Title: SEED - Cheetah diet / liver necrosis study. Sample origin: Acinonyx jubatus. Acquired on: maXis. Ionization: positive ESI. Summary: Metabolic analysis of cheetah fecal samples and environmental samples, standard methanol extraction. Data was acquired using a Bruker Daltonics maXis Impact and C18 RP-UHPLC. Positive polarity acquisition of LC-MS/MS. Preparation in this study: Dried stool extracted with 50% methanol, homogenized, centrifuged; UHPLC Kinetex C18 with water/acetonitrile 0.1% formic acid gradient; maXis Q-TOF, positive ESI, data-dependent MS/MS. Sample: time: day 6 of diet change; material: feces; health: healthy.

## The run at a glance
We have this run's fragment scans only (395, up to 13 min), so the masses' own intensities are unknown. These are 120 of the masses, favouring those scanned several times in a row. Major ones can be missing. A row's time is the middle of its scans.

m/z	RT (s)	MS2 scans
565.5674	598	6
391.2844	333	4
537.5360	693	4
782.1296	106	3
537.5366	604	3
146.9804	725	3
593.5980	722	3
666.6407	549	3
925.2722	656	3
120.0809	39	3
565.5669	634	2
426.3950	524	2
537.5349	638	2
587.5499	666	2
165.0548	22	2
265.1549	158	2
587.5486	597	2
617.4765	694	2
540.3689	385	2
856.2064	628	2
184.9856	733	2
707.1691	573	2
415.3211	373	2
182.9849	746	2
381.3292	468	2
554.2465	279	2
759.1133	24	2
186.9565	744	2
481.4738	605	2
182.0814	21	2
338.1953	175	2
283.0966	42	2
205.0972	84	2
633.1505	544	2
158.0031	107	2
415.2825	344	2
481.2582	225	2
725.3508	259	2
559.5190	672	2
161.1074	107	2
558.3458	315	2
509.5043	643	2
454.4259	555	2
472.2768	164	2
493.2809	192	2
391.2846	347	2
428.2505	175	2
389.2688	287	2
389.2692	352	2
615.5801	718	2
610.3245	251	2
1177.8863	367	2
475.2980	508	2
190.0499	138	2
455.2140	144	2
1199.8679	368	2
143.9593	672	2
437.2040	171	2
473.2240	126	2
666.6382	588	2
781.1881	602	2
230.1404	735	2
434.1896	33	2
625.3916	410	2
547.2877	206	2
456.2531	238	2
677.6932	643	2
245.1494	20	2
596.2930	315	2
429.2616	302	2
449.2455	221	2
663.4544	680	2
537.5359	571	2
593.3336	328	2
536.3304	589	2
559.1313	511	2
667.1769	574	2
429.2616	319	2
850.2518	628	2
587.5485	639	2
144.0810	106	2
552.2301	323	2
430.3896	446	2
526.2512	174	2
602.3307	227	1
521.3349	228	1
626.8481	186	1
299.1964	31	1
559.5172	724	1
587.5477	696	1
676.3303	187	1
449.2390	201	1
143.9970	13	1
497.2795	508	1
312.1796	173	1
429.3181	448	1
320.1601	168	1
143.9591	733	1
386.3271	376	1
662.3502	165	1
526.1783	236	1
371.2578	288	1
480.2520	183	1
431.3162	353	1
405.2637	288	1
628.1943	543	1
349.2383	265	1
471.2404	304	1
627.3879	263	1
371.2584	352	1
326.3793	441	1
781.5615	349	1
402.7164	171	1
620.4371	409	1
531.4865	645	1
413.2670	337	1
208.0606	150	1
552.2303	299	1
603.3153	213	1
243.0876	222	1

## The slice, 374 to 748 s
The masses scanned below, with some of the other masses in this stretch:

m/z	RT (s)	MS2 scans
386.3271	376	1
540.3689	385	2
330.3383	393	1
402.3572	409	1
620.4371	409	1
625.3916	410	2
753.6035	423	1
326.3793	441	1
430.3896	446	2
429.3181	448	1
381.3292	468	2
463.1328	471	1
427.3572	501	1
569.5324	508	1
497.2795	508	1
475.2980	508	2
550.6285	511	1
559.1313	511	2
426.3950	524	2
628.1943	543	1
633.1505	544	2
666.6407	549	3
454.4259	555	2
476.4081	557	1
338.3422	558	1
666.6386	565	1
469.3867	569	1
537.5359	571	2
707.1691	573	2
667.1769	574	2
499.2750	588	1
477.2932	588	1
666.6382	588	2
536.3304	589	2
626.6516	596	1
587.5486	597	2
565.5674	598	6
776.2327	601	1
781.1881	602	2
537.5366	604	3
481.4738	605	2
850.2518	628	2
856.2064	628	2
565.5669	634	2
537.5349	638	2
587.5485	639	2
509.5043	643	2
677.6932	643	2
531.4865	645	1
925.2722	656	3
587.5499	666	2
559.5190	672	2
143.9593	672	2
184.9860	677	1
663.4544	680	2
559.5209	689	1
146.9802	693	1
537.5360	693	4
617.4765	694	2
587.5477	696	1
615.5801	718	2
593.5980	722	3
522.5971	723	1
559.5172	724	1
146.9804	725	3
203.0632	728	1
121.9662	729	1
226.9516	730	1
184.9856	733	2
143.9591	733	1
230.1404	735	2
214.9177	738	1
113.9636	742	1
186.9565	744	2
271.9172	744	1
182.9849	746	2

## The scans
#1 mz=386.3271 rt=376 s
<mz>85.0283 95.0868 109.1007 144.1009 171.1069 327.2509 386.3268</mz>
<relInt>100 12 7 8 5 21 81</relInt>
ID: Ion formula C22H44NO4+; adduct and structure open. Likely class: Fatty Acyls. A better scan would help confirm this.
Peak formulas, by exact mass:
- 386.3268 C22H44NO4+ (precursor)
- 109.1007 C8H13+
- 85.0283 C4H5O2+

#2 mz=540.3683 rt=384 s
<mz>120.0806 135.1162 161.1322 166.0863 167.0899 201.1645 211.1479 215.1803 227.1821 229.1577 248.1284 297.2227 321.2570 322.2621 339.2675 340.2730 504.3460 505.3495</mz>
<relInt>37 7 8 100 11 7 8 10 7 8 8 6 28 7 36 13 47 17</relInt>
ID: [M+H]+ of C33H49NO5, probably Phe-DCA, CC(CCC(=O)NC(Cc1ccccc1)C(=O)O)C1CCC2C3CCC4CC(O)CCC4(C)C3CC(O)C12C.
Peak formulas, by exact mass:
- 504.3460 C33H46NO3+ loss of 2 H2O
- 339.2675 C24H35O+
- 321.2570 C24H33+
- 297.2227 C21H29O+
- 248.1284 C14H18NO3+ (*C(C)CCC(=O)NC(Cc1ccccc1)C(=O)O)
- 215.1803 C16H23+
- 211.1479 C16H19+
- 201.1645 C15H21+
- 166.0863 C9H12NO2+ (*NC(Cc1ccccc1)C(=O)O)
- 161.1322 C12H17+
- 135.1162 C10H15+
- 120.0806 C8H10N+ phenylalanine immonium
Structure candidates for C33H49NO5 [M+H]+, most likely first:
- Phe-DCA, CC(CCC(=O)NC(Cc1ccccc1)C(=O)O)C1CCC2C3CCC4CC(O)CCC4(C)C3CC(O)C12C (0.73)
- Phenylalanine conjugated chenodeoxycholic acid, CC(CCC(=O)NC(Cc1ccccc1)C(=O)O)C1CCC2C3C(O)CC4CC(O)CCC4(C)C3CCC12C (0.04)
- other (0.23)

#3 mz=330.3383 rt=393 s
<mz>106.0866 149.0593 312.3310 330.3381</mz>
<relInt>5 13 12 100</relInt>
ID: Best ion formula, uncertain: C20H44NO2+. A better scan would help confirm this.

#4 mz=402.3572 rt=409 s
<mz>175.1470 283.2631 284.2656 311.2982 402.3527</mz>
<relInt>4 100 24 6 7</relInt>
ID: Best ion formula, uncertain: C23H48NO4+.
Peak formulas, by exact mass:
- 283.2631 C18H35O2+

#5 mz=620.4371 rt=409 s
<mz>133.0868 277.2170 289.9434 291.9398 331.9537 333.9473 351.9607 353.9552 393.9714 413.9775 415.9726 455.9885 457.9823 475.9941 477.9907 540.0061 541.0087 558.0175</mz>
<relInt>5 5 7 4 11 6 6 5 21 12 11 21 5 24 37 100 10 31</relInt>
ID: Best ion formula, uncertain: C32H62NO10+. The call may need more than this one scan. Some main peaks are unassigned, so the spectrum may be mixed.

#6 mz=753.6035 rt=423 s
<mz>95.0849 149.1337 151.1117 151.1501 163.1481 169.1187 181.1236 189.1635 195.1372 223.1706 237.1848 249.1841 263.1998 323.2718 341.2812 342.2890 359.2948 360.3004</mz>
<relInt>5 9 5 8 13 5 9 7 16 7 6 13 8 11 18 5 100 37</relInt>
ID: Ion formula C48H81O6+; adduct and structure open. A better scan would help confirm this.
Peak formulas, by exact mass:
- 359.2948 C24H39O2+
- 237.1848 C15H25O2+
- 223.1706 C14H23O2+
- 189.1635 C14H21+
- 181.1236 C11H17O2+
- 163.1481 C12H19+
- 151.1117 C10H15O+
- 95.0849 C7H11+

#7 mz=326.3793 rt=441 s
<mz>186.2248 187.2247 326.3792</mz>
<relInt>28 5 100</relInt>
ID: Ion formula C22H48N+; adduct and structure open. A better scan would help confirm this.

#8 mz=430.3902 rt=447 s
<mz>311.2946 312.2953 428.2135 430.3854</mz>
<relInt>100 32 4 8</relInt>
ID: Best ion formula, uncertain: C25H52NO4+.
Peak formulas, by exact mass:
- 430.3854 C25H52NO4+ (precursor)
- 311.2946 C20H39O2+
Structure candidates for C25H52NO4 [M]+, most likely first:
- bis(2-hydroxyethyl)-methyl-(2-octadecanoyloxyethyl)azanium, CCCCCCCCCCCCCCCCCC(=O)OCC[N+](C)(CCO)CCO (0.39)
- other (0.61)

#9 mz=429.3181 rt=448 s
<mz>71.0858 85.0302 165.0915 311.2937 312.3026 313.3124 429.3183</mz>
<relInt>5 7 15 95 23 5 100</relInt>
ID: Small ions: 165.0915 C10H13O2+, 71.0858 C5H11+. No confident formula. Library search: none.

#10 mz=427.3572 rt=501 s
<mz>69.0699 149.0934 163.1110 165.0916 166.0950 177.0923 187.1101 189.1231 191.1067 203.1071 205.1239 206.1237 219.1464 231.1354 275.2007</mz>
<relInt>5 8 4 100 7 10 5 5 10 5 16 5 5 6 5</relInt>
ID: Ion C29H47O2+, likely [M+H]+ of C29H46O2; structure open. A better scan would help confirm this.
Peak formulas, by exact mass:
- 275.2007 C18H27O2+
- 203.1071 C13H15O2+
- 191.1067 C12H15O2+
- 177.0923 C11H13O2+
- 165.0916 C10H13O2+
- 163.1110 C11H15O+
- 69.0699 C5H9+

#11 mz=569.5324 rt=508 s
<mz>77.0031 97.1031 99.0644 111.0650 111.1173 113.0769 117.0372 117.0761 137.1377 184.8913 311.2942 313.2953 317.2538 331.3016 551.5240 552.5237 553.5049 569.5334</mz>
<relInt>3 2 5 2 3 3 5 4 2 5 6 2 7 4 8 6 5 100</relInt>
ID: Best ion formula, uncertain: C39H69O2+. A better scan would help confirm this.

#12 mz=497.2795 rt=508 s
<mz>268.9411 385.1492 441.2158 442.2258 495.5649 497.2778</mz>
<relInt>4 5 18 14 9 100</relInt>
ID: Best ion formula, uncertain: C32H37N2O3+. A better scan would help confirm this.

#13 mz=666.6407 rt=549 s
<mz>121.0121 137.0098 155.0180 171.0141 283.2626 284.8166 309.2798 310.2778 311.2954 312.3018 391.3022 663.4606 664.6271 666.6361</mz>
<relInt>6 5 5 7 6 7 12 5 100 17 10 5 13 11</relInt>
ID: Best ion formula, uncertain: C42H84NO4+.
Peak formulas, by exact mass:
- 666.6361 C42H84NO4+ (precursor)
- 311.2954 C20H39O2+
- 309.2798 C20H37O2+
- 283.2626 C18H35O2+

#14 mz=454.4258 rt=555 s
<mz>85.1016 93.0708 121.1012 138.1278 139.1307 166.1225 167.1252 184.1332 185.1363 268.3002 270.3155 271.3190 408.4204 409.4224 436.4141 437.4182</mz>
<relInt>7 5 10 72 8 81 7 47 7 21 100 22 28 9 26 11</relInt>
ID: [M+H]+ of C28H55NO3; a weak lead is 10-(octadecylamino)-10-oxodecanoic acid, CCCCCCCCCCCCCCCCCCNC(=O)CCCCCCCCC(=O)O or something close to it.
Peak formulas, by exact mass:
- 436.4141 C28H54NO2+ loss of H2O
- 408.4204 C27H54NO+ loss of CH2O2
- 270.3155 C18H40N+
- 268.3002 C18H38N+
- 184.1332 C10H18NO2+
- 166.1225 C10H16NO+
- 138.1278 C9H16N+
- 121.1012 C9H13+
- 93.0708 C7H9+
- 85.1016 C6H13+

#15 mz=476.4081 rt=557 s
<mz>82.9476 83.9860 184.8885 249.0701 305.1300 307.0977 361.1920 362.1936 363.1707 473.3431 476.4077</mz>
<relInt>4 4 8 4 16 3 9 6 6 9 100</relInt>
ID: Appears at about the same time as scan 14, and together they fit one molecule, C28H55NO3, as [M+H]+ there and [M+Na]+ here. The ion is then C28H55NNaO3+.

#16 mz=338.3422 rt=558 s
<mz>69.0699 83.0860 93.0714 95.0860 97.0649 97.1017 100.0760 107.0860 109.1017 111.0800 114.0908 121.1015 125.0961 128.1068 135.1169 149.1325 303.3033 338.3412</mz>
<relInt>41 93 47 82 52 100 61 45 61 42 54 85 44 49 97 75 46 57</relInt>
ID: Ion C22H44NO+, likely [M+H]+ of C22H43NO; structure open.
Peak formulas, by exact mass:
- 338.3412 C22H44NO+ (precursor)
- 149.1325 C11H17+
- 135.1169 C10H15+
- 128.1068 C7H14NO+
- 125.0961 C8H13O+
- 121.1015 C9H13+
- 114.0908 C6H12NO+
- 111.0800 C7H11O+
- 109.1017 C8H13+
- 107.0860 C8H11+
- 100.0760 C5H10NO+
- 97.1017 C7H13+
- 97.0649 C6H9O+
- 95.0860 C7H11+
- 83.0860 C6H11+
- 69.0699 C5H9+

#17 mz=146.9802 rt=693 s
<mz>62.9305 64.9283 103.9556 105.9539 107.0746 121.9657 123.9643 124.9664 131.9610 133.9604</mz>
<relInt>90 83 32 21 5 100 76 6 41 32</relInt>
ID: Reads as inorganic or metal-containing ion.

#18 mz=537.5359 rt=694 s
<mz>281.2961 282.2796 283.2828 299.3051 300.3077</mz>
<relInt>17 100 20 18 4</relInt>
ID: [M+H]+ of C34H68N2O2; a weak lead is N-[2-(hexadecanoylamino)ethyl]hexadecanamide, CCCCCCCCCCCCCCCC(=O)NCCNC(=O)CCCCCCCCCCCCCCC or something close to it.
Peak formulas, by exact mass:
- 299.3051 C18H39N2O+
- 282.2796 C18H36NO+
- 281.2961 C18H37N2+

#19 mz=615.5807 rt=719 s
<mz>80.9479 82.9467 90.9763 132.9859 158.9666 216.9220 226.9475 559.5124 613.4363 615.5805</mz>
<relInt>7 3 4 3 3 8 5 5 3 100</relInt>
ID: Ion formula C38H76N2NaO2+; adduct and structure open. This ion alone may not settle the call.

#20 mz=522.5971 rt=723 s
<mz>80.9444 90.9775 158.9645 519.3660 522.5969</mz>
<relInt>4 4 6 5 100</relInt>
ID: Best ion formula, uncertain: C36H76N+.

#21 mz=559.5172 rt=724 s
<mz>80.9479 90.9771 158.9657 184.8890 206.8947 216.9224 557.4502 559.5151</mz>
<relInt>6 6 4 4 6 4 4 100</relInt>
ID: Reads as inorganic or metal-containing ion.

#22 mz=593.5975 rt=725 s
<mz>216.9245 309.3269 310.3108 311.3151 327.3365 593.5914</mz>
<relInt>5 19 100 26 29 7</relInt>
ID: Likely CCCCCCCCCCCCCCCCCC(=O)NCCNC(=O)CCCCCCCCCCCCCCCCC or a close isomer (C38H76N2O2, [M+H]+). Likely class: Fatty Acyls.
Peak formulas, by exact mass:
- 327.3365 C20H43N2O+
- 310.3108 C20H40NO+
- 309.3269 C20H41N2+

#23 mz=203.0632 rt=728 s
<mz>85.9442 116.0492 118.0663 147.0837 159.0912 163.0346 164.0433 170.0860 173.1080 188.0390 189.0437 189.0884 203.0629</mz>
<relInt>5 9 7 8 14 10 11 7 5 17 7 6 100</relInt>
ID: Ion formula C11H11N2S+; adduct and structure open. A better scan would help confirm this.

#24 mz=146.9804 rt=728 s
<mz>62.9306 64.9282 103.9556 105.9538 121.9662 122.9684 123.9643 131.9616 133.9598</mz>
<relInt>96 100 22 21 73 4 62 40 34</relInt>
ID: Reads as inorganic or metal-containing ion.

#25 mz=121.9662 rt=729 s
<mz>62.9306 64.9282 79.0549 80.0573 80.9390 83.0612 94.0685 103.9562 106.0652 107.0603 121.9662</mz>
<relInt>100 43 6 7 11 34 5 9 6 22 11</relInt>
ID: Reads as inorganic or metal-containing ion.

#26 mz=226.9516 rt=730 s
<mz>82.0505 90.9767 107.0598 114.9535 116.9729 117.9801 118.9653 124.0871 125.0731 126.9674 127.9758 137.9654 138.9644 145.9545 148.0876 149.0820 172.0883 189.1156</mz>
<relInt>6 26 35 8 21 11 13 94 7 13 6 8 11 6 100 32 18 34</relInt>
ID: Reads as salt cluster ion. A better scan would help confirm this.

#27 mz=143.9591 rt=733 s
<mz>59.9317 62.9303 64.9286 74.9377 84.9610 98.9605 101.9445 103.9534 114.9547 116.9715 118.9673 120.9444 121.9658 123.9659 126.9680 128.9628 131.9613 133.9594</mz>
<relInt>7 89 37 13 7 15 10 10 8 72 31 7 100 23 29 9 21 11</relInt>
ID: Reads as inorganic or metal-containing ion.

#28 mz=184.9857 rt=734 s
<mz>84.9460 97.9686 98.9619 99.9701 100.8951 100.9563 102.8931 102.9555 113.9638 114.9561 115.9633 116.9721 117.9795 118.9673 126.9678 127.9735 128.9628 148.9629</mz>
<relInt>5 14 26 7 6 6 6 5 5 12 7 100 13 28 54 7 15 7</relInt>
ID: Reads as inorganic or metal-containing ion.

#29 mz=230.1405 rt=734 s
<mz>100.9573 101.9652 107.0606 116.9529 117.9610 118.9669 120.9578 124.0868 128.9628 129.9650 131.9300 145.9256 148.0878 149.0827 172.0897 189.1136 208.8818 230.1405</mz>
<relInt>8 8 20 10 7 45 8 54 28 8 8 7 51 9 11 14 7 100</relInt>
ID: Best ion formula, uncertain: C12H16N5+.

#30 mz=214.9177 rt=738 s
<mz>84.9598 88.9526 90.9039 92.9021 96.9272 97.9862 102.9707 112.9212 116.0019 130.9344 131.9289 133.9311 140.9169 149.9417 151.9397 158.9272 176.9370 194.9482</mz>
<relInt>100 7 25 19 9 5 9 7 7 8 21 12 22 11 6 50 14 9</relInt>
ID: Reads as inorganic or metal-containing ion.

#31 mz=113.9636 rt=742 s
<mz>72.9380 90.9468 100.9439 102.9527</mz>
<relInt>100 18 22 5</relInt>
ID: Reads as inorganic or metal-containing ion.

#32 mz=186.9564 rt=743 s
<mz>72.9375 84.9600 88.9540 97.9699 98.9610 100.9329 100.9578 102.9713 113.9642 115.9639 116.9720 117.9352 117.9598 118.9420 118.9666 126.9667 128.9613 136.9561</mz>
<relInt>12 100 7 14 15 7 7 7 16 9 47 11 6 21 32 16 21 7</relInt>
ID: Reads as inorganic or metal-containing ion.

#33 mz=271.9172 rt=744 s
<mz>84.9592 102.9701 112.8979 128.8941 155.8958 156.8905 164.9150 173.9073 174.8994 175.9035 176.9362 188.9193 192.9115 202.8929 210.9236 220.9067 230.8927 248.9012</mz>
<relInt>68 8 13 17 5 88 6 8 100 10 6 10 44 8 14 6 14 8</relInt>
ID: Reads as inorganic or metal-containing ion.

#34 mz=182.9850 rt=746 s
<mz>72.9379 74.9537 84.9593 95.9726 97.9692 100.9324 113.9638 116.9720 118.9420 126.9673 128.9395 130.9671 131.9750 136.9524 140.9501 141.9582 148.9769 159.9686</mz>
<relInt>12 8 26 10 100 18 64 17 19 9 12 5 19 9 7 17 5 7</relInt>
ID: Reads as inorganic or metal-containing ion.

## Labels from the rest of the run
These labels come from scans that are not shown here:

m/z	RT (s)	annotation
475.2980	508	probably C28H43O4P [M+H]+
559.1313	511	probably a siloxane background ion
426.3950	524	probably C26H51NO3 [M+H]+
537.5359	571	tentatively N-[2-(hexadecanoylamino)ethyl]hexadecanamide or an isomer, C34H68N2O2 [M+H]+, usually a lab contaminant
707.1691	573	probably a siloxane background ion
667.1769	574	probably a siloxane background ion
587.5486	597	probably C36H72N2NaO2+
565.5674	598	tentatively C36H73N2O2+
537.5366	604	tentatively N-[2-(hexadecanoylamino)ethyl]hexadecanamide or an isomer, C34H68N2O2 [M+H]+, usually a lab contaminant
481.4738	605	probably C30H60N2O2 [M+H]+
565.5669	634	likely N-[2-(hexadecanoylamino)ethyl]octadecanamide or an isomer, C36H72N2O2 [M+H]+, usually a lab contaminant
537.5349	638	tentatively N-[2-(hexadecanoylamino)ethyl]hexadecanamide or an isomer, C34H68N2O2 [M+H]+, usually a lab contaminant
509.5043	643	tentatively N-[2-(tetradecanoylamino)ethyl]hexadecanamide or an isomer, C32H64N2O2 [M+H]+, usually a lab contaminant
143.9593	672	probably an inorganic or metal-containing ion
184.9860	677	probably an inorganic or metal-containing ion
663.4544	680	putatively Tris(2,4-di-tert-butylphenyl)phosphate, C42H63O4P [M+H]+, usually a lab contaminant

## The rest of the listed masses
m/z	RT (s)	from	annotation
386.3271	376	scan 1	probably C22H44NO4+
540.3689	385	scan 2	likely Phe-DCA, C33H49NO5 [M+H]+
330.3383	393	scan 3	tentatively C20H44NO2+
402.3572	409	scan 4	tentatively C23H48NO4+
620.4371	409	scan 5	tentatively C32H62NO10+ (the spectrum may be mixed)
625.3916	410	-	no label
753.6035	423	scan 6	probably C48H81O6+
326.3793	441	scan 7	probably C22H48N+
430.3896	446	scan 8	tentatively C25H52NO4+
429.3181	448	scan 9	no label
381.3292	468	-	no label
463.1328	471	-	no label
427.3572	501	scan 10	probably C29H46O2 [M+H]+
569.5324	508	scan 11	tentatively C39H69O2+
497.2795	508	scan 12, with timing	tentatively C32H37N2O3+, though it may just be [M+Na]+ of the molecule that gives 475.2980 (C28H43O4P)
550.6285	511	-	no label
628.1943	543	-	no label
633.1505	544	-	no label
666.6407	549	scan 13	tentatively C42H84NO4+
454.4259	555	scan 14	tentatively 10-(octadecylamino)-10-oxodecanoic acid or an isomer, C28H55NO3 [M+H]+, usually a lab contaminant
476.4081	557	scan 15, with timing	probably [M+Na]+ of the molecule that gives 454.4259 (tentatively 10-(octadecylamino)-10-oxodecanoic acid or an isomer), usually a lab contaminant
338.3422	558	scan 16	probably C22H43NO [M+H]+
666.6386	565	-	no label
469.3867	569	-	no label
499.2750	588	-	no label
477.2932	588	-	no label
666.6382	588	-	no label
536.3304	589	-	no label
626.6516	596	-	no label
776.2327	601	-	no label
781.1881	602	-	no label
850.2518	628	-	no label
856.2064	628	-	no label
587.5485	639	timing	probably [M+Na]+ of the molecule that gives 565.5669 (likely N-[2-(hexadecanoylamino)ethyl]octadecanamide or an isomer), usually a lab contaminant
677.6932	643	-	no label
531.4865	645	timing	probably [M+Na]+ of the molecule that gives 509.5043 (C32H64N2O2), usually a lab contaminant
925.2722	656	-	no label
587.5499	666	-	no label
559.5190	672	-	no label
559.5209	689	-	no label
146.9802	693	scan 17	probably an inorganic or metal-containing ion
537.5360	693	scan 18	tentatively N-[2-(hexadecanoylamino)ethyl]hexadecanamide or an isomer, C34H68N2O2 [M+H]+, usually a lab contaminant
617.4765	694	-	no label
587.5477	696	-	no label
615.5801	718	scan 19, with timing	probably [M+Na]+ of the molecule that gives 593.5980 (C38H76N2O2), usually a lab contaminant
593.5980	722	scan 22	likely CCCCCCCCCCCCCCCCCC(=O)NCCNC(=O)CCCCCCCCCCCCCCCCC or an isomer, C38H76N2O2 [M+H]+, usually a lab contaminant
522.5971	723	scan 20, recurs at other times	tentatively C36H76N+ (perhaps background, or a peak's tail)
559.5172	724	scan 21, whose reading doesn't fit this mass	no label
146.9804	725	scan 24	probably an inorganic or metal-containing ion
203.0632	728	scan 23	probably C11H11N2S+
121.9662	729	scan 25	probably an inorganic or metal-containing ion
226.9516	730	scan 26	probably a salt cluster ion
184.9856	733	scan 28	probably an inorganic or metal-containing ion
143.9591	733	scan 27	probably an inorganic or metal-containing ion
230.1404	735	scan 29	tentatively C12H16N5+
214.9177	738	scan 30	probably an inorganic or metal-containing ion
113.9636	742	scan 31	probably an inorganic or metal-containing ion
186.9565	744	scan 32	probably an inorganic or metal-containing ion
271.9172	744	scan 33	probably an inorganic or metal-containing ion
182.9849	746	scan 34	probably an inorganic or metal-containing ion

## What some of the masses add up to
- At 555 s, 2 masses probably come from one molecule, tentatively 10-(octadecylamino)-10-oxodecanoic acid or an isomer (C28H55NO3), usually a lab contaminant: 454.4259 [M+H]+ and 476.4081 [M+Na]+.
- At 634 s, 2 masses probably come from one molecule, likely N-[2-(hexadecanoylamino)ethyl]octadecanamide or an isomer (C36H72N2O2), usually a lab contaminant: 565.5669 [M+H]+ and 587.5485 [M+Na]+.
- At 643 s, 2 masses probably come from one molecule, tentatively N-[2-(tetradecanoylamino)ethyl]hexadecanamide or an isomer (C32H64N2O2), usually a lab contaminant: 509.5043 [M+H]+ and 531.4865 [M+Na]+.
- At 722 s, 2 masses probably come from one molecule, likely CCCCCCCCCCCCCCCCCC(=O)NCCNC(=O)CCCCCCCCCCCCCCCCC or an isomer (C38H76N2O2), usually a lab contaminant: 593.5980 [M+H]+ and 615.5801 [M+Na]+.